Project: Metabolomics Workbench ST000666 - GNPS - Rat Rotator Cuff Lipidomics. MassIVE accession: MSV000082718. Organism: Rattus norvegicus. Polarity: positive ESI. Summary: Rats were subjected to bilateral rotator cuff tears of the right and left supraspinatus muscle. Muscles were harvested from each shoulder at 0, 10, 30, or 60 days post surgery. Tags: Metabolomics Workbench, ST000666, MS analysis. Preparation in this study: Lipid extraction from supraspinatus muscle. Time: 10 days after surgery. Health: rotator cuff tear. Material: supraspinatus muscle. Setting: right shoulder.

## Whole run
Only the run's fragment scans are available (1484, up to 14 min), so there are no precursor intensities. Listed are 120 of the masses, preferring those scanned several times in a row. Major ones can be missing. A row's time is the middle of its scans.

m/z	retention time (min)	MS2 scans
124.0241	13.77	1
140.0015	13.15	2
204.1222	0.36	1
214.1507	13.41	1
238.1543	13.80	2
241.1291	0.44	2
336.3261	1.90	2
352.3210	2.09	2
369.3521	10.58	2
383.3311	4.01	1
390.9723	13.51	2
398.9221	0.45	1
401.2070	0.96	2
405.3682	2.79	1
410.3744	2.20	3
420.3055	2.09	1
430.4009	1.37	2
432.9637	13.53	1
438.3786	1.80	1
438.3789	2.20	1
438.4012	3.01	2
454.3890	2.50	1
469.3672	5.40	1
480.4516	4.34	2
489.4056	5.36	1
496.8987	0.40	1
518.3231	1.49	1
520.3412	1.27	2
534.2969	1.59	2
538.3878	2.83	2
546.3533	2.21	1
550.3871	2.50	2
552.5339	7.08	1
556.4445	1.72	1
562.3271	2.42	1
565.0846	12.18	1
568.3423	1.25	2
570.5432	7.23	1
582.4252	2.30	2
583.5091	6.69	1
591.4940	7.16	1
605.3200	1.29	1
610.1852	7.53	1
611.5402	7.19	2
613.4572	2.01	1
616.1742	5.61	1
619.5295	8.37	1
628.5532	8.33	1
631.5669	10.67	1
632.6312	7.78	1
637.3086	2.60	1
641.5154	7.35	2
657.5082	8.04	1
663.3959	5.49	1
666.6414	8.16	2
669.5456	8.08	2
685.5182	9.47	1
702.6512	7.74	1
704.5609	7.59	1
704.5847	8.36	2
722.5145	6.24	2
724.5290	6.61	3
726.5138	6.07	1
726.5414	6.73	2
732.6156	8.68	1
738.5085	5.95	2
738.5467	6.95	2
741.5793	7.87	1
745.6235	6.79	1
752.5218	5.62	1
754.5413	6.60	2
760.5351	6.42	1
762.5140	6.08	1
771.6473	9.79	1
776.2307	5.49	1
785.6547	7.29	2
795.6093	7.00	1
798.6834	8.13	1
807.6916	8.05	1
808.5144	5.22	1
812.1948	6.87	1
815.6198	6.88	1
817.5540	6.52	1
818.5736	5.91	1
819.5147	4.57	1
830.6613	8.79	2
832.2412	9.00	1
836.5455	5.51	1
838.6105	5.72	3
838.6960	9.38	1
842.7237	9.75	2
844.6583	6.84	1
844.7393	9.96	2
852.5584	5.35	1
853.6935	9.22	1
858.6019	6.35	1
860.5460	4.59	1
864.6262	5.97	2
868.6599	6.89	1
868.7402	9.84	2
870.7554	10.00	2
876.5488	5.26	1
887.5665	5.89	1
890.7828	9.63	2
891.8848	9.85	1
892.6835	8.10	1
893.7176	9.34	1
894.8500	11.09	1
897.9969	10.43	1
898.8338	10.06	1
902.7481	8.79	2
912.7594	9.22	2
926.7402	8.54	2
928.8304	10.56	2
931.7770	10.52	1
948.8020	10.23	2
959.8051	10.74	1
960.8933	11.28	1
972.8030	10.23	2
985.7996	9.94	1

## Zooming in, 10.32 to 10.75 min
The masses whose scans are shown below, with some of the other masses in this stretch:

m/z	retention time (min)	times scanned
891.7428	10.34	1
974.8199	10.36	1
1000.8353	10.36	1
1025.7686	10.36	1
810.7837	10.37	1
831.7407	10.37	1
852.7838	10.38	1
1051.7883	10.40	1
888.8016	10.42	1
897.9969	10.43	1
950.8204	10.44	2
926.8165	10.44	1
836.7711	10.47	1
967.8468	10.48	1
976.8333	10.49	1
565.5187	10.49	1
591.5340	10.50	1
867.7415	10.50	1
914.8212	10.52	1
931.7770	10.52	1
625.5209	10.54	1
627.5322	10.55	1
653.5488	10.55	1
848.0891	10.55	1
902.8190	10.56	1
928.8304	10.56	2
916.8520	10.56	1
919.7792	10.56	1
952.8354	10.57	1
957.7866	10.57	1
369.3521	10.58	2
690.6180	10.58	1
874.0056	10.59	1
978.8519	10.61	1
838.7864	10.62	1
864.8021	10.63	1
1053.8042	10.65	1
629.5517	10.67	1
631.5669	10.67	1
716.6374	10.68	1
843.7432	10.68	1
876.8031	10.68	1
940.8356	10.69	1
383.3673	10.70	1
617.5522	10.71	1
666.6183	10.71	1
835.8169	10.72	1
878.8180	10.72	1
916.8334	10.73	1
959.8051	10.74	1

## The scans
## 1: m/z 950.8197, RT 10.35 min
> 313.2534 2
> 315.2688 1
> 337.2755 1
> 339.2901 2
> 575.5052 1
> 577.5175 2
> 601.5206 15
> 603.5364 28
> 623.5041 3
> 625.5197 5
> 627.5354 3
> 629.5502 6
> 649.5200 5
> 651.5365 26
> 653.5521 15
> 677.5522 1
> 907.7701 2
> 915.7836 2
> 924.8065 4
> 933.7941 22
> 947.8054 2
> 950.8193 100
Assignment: [M+NH4]+ of TG 58:7, C61H104O6 (rule-based lipid annotation).
Assigned peaks: 313.2534 C22H33O+ | 315.2688 C22H35O+ | 337.2755 C21H37O3+ | 339.2901 C21H39O3+ | 575.5052 C37H67O4+ | 601.5206 C39H69O4+ | 603.5364 C39H71O4+ | 623.5041 C41H67O4+ | 625.5197 C41H69O4+ | 627.5354 C41H71O4+ | 629.5502 C41H73O4+ | 649.5200 C43H69O4+ | 651.5365 C43H71O4+ | 653.5521 C43H73O4+ | 677.5522 C45H73O4+ | 915.7836 C61H103O5+ (loss of H2O + NH3) | 924.8065 C59H106NO6+ (loss of C2H2) | 933.7941 C61H105O6+ (loss of NH3) | 950.8193 C61H108NO6+ precursor

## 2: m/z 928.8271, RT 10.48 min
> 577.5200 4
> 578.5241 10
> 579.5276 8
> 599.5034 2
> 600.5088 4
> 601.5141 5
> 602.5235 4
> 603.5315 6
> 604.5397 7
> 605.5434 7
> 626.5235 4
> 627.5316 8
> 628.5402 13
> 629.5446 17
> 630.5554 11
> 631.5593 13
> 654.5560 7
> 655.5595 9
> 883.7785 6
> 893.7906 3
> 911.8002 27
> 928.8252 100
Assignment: Ion formula C59H108NO6+; adduct and structure open. The selected precursor is its M+2 isotope peak.

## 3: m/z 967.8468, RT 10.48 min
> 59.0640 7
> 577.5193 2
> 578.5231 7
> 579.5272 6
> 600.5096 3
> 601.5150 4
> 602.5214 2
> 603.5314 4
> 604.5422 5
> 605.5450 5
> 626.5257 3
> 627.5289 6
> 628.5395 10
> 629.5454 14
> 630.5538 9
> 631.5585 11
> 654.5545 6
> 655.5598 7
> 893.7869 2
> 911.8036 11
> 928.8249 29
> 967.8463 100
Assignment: Ion formula C61H111N2O6+; adduct and structure open. Another ion of the same compound would help confirm this.
Assigned peaks: 579.5272 C39H67N2O+ | 601.5150 C34H69N2O6+ | 603.5314 C34H71N2O6+ | 629.5454 C36H73N2O6+ | 631.5585 C40H73NO4+• | 928.8249 C58H108N2O6+• | 967.8463 C61H111N2O6+ precursor

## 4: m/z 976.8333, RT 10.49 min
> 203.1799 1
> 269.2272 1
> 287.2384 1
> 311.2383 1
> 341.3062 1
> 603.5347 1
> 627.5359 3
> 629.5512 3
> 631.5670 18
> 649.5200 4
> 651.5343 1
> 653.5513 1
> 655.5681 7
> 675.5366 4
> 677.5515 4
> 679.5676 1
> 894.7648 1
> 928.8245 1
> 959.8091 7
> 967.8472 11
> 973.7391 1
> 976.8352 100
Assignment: Lipid: TG 60:8 (C63H106O6, [M+NH4]+).
Assigned peaks: 311.2383 C22H31O+ | 341.3062 C21H41O3+ | 603.5347 C39H71O4+ | 627.5359 C41H71O4+ | 629.5512 C41H73O4+ | 631.5670 C41H75O4+ | 649.5200 C43H69O4+ | 653.5513 C43H73O4+ | 655.5681 C43H75O4+ | 675.5366 C45H71O4+ | 677.5515 C45H73O4+ | 679.5676 C45H75O4+ | 959.8091 C63H107O6+ (loss of NH3) | 976.8352 C63H110NO6+ precursor

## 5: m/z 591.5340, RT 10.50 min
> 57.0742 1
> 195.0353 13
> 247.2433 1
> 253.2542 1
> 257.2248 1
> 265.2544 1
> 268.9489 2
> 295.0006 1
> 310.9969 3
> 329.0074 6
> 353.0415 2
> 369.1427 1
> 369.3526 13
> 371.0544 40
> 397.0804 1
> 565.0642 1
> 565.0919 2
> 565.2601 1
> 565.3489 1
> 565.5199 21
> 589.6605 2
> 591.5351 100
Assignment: Ion formula probably C38H71O4+. This scan alone may not settle the call.

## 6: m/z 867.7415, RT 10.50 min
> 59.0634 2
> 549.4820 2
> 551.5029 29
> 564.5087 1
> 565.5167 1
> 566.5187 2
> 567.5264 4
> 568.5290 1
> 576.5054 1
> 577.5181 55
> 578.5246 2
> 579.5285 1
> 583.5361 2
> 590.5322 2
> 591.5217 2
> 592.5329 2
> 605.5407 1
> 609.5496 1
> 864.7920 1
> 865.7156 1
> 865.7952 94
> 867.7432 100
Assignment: Ion formula probably C56H99O6+.

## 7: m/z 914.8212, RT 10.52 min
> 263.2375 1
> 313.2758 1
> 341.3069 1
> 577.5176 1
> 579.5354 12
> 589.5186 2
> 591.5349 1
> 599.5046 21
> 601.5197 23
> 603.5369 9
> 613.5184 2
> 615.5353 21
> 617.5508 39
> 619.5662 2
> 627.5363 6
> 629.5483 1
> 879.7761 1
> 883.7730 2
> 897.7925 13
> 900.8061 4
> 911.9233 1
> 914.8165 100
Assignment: [M+NH4]+ of TG 55:4, C58H104O6 (rule-based lipid annotation). Sum composition; the individual chains are not resolved.
Assigned peaks: 579.5354 C37H71O4+ | 589.5186 C38H69O4+ | 599.5046 C39H67O4+ | 601.5197 C39H69O4+ | 603.5369 C39H71O4+ | 613.5184 C40H69O4+ | 615.5353 C40H71O4+ | 617.5508 C40H73O4+ | 627.5363 C41H71O4+ | 883.7730 C57H103O6+ (loss of CH5N) | 897.7925 C58H105O6+ (loss of NH3) | 900.8061 C57H106NO6+ (loss of CH2) | 914.8165 C58H108NO6+ precursor

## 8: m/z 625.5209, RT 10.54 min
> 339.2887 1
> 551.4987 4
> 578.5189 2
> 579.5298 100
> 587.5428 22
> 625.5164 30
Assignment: Reads as inorganic or metal-containing ion.

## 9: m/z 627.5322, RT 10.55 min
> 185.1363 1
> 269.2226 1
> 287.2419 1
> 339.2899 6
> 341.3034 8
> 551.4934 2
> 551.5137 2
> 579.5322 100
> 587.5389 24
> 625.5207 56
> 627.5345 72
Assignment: Tentative formulas, best first: C39H72NaO4+ 0.08. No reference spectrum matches.

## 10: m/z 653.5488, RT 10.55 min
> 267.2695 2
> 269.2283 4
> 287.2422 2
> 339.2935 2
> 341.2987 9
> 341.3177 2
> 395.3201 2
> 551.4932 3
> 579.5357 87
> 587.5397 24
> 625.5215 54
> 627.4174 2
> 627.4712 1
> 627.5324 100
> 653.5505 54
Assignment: Tentative formulas, best first: C41H74NaO4+ 0.12. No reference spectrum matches.

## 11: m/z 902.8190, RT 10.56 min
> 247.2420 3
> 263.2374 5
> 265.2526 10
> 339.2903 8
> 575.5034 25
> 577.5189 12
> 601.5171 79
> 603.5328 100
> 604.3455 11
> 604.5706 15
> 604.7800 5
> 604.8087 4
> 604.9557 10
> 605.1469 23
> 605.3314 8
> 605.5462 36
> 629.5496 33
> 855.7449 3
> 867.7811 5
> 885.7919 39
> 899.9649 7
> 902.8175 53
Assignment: Lipid: TG 54:3 (C57H104O6, [M+NH4]+).
Assigned peaks: 263.2374 C18H31O+ | 265.2526 C18H33O+ | 339.2903 C21H39O3+ | 575.5034 C37H67O4+ | 577.5189 C37H69O4+ | 604.5706 C39H74NO3+ | 629.5496 C41H73O4+ | 867.7811 C57H103O5+ (loss of H2O + NH3) | 885.7919 C57H105O6+ (loss of NH3) | 902.8175 C57H108NO6+ precursor

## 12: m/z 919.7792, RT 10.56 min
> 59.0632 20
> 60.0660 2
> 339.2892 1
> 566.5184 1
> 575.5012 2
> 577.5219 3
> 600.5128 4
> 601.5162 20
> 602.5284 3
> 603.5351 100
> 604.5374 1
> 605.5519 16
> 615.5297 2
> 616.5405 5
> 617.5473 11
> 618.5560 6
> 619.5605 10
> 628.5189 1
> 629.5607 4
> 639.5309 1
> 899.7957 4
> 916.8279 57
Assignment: Comes out with scan 7, and together they fit one molecule, C58H104O6, as [M+NH4]+ there and [M+Na]+ here. So this ion is probably C58H104NaO6+.
Assigned peaks: 601.5162 C37H70NaO4+ | 617.5473 C38H74NaO4+

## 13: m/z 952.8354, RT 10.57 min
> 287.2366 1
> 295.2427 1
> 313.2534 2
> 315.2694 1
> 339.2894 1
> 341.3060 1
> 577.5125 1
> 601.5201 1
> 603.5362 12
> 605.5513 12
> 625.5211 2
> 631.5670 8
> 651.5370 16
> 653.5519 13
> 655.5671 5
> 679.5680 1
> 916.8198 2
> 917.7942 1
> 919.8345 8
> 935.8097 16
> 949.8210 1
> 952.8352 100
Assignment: Ion formula C61H110NO6+; adduct and structure open. Likely class: Glycerolipids.
Assigned peaks: 313.2534 C22H33O+ | 315.2694 C22H35O+ | 339.2894 C21H39O3+ | 341.3060 C21H41O3+ | 601.5201 C39H69O4+ | 603.5362 C39H71O4+ | 605.5513 C39H73O4+ | 625.5211 C41H69O4+ | 631.5670 C41H75O4+ | 651.5370 C43H71O4+ | 653.5519 C43H73O4+ | 655.5671 C43H75O4+ | 679.5680 C45H75O4+ | 917.7942 C61H105O5+ (loss of H2O + NH3) | 935.8097 C61H107O6+ (loss of NH3) | 952.8352 C61H110NO6+ precursor

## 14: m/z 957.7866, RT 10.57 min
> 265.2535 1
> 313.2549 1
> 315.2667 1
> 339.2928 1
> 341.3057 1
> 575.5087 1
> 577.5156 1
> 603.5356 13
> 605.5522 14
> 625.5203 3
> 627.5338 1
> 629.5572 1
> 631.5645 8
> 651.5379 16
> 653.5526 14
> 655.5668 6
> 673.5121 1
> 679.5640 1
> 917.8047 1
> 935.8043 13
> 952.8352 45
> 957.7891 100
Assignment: Ion formula probably C61H104NaO6+. The selected precursor is its M+2 isotope peak.

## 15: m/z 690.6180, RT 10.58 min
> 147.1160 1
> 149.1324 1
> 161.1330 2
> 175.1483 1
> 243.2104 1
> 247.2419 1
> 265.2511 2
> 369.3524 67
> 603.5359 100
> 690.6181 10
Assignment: [M+NH4]+ of CE 20:4, C47H76O2 (rule-based lipid annotation).
Assigned peaks: 369.3524 C27H45+ | 690.6181 C47H80NO2+ precursor

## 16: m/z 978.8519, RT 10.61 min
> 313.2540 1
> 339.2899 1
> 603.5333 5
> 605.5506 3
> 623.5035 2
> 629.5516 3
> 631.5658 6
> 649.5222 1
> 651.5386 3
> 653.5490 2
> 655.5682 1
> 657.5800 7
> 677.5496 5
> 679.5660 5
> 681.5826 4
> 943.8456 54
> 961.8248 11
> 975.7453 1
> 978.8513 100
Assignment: Ion formula probably C63H112NO6+.

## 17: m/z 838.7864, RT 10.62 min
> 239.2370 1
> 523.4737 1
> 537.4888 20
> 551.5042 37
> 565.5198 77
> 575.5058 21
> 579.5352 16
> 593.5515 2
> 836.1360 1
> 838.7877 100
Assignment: [M+NH4]+ of TG 49:0, C52H100O6 (rule-based lipid annotation). Sum composition; the individual chains are not resolved.
Assigned peaks: 537.4888 C34H65O4+ | 551.5042 C35H67O4+ | 565.5198 C36H69O4+ | 579.5352 C37H71O4+ | 838.7877 C52H104NO6+ precursor

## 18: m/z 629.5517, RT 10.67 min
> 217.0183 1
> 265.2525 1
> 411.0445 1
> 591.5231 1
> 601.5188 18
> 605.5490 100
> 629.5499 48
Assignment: Tentative formulas, best first: C41H73O4+ 0.83. The first would be C41H72O4 as [M+H]+. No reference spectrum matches.

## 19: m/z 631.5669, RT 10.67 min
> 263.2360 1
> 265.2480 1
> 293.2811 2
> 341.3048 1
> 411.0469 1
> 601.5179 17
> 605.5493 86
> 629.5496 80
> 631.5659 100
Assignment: Tentative formulas, best first: C41H75O4+ 0.88. The first would be C41H74O4 as [M+H]+. Assuming C41H75O4+: assigned product ions: 605.5493 C39H73O4+, 601.5179 C39H69O4+. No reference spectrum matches.

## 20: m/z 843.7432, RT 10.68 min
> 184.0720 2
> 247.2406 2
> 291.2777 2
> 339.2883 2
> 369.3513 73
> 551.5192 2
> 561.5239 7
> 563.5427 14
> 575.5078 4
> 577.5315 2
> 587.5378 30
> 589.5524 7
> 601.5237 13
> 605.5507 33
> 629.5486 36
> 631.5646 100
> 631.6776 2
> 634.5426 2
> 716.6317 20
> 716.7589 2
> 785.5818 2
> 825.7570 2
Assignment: Comes out with scan 17, and together they fit one molecule, C52H100O6, as [M+NH4]+ there and [M+Na]+ here. The ion is then C52H100NaO6+.
Assigned peaks: 563.5427 C37H71O3+ | 575.5078 C37H67O4+ | 587.5378 C37H72NaO3+ | 589.5524 C37H74NaO3+ | 629.5486 C39H74NaO4+

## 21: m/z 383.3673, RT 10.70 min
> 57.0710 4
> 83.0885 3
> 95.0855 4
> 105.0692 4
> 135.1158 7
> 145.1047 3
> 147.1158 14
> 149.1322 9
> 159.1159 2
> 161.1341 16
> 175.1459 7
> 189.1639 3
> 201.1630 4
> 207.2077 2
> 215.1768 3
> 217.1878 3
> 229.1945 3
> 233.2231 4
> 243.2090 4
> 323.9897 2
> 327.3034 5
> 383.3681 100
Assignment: Ion formula probably C28H47+. This scan alone may not settle the call.

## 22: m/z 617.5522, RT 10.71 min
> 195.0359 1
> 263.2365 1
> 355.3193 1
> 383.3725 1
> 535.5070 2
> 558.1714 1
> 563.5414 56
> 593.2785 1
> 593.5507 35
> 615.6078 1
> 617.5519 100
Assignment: Reads as inorganic or metal-containing ion.

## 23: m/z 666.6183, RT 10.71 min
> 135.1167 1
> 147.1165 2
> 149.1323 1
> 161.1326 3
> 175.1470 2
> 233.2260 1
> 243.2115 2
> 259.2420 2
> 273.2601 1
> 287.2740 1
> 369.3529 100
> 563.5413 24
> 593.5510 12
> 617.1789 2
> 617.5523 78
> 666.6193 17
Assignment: Ion formula C45H80NO2+; adduct and structure open.
Assigned peaks: 369.3529 C27H45+ | 563.5413 C40H69N+• | 666.6193 C45H80NO2+ precursor

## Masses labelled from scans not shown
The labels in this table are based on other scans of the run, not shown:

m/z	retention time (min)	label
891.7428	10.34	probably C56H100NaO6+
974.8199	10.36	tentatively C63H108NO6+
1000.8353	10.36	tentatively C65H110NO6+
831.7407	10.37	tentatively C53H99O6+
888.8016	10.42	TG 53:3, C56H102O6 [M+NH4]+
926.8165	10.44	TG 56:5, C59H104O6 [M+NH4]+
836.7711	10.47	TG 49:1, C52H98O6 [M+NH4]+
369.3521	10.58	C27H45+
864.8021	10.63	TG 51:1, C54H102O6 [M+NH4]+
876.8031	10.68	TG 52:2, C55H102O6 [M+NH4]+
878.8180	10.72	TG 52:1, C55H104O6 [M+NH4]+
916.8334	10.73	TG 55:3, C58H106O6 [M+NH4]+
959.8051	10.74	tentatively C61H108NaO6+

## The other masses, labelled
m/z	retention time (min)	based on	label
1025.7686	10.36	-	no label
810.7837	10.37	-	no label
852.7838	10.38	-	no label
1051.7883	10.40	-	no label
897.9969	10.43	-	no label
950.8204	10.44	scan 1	TG 58:7, C61H104O6 [M+NH4]+
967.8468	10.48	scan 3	probably C61H111N2O6+
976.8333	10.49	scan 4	TG 60:8, C63H106O6 [M+NH4]+
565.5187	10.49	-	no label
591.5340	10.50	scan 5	tentatively C38H71O4+
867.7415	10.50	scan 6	tentatively C56H99O6+
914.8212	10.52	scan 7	TG 55:4, C58H104O6 [M+NH4]+
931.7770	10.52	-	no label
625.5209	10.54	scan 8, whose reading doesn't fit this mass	no label
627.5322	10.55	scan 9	no label
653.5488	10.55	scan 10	no label
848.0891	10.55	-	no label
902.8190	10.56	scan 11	TG 54:3, C57H104O6 [M+NH4]+
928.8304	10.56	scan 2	perhaps an isotope peak of C59H108NO6+
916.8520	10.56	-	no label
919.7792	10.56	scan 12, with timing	probably [M+Na]+ of the molecule that gives 914.8212 (TG 55:4)
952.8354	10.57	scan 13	C61H110NO6+
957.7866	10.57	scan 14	perhaps an isotope peak of C61H104NaO6+
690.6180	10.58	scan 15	CE 20:4, C47H76O2 [M+NH4]+
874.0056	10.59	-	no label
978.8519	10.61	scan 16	tentatively C63H112NO6+
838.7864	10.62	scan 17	TG 49:0, C52H100O6 [M+NH4]+
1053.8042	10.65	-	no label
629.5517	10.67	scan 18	no label
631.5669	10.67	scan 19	no label
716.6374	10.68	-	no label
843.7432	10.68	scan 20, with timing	probably [M+Na]+ of the molecule that gives 838.7864 (TG 49:0)
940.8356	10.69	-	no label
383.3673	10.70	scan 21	tentatively C28H47+
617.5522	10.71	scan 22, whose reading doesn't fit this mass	no label
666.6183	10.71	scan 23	C45H80NO2+
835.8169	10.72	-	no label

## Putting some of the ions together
- At 10.52 min, 2 masses probably come from one molecule, TG 55:4 (C58H104O6): 914.8212 [M+NH4]+ and 919.7792 [M+Na]+.
- At 10.62 min, 2 masses probably come from one molecule, TG 49:0 (C52H100O6): 838.7864 [M+NH4]+ and 843.7432 [M+Na]+.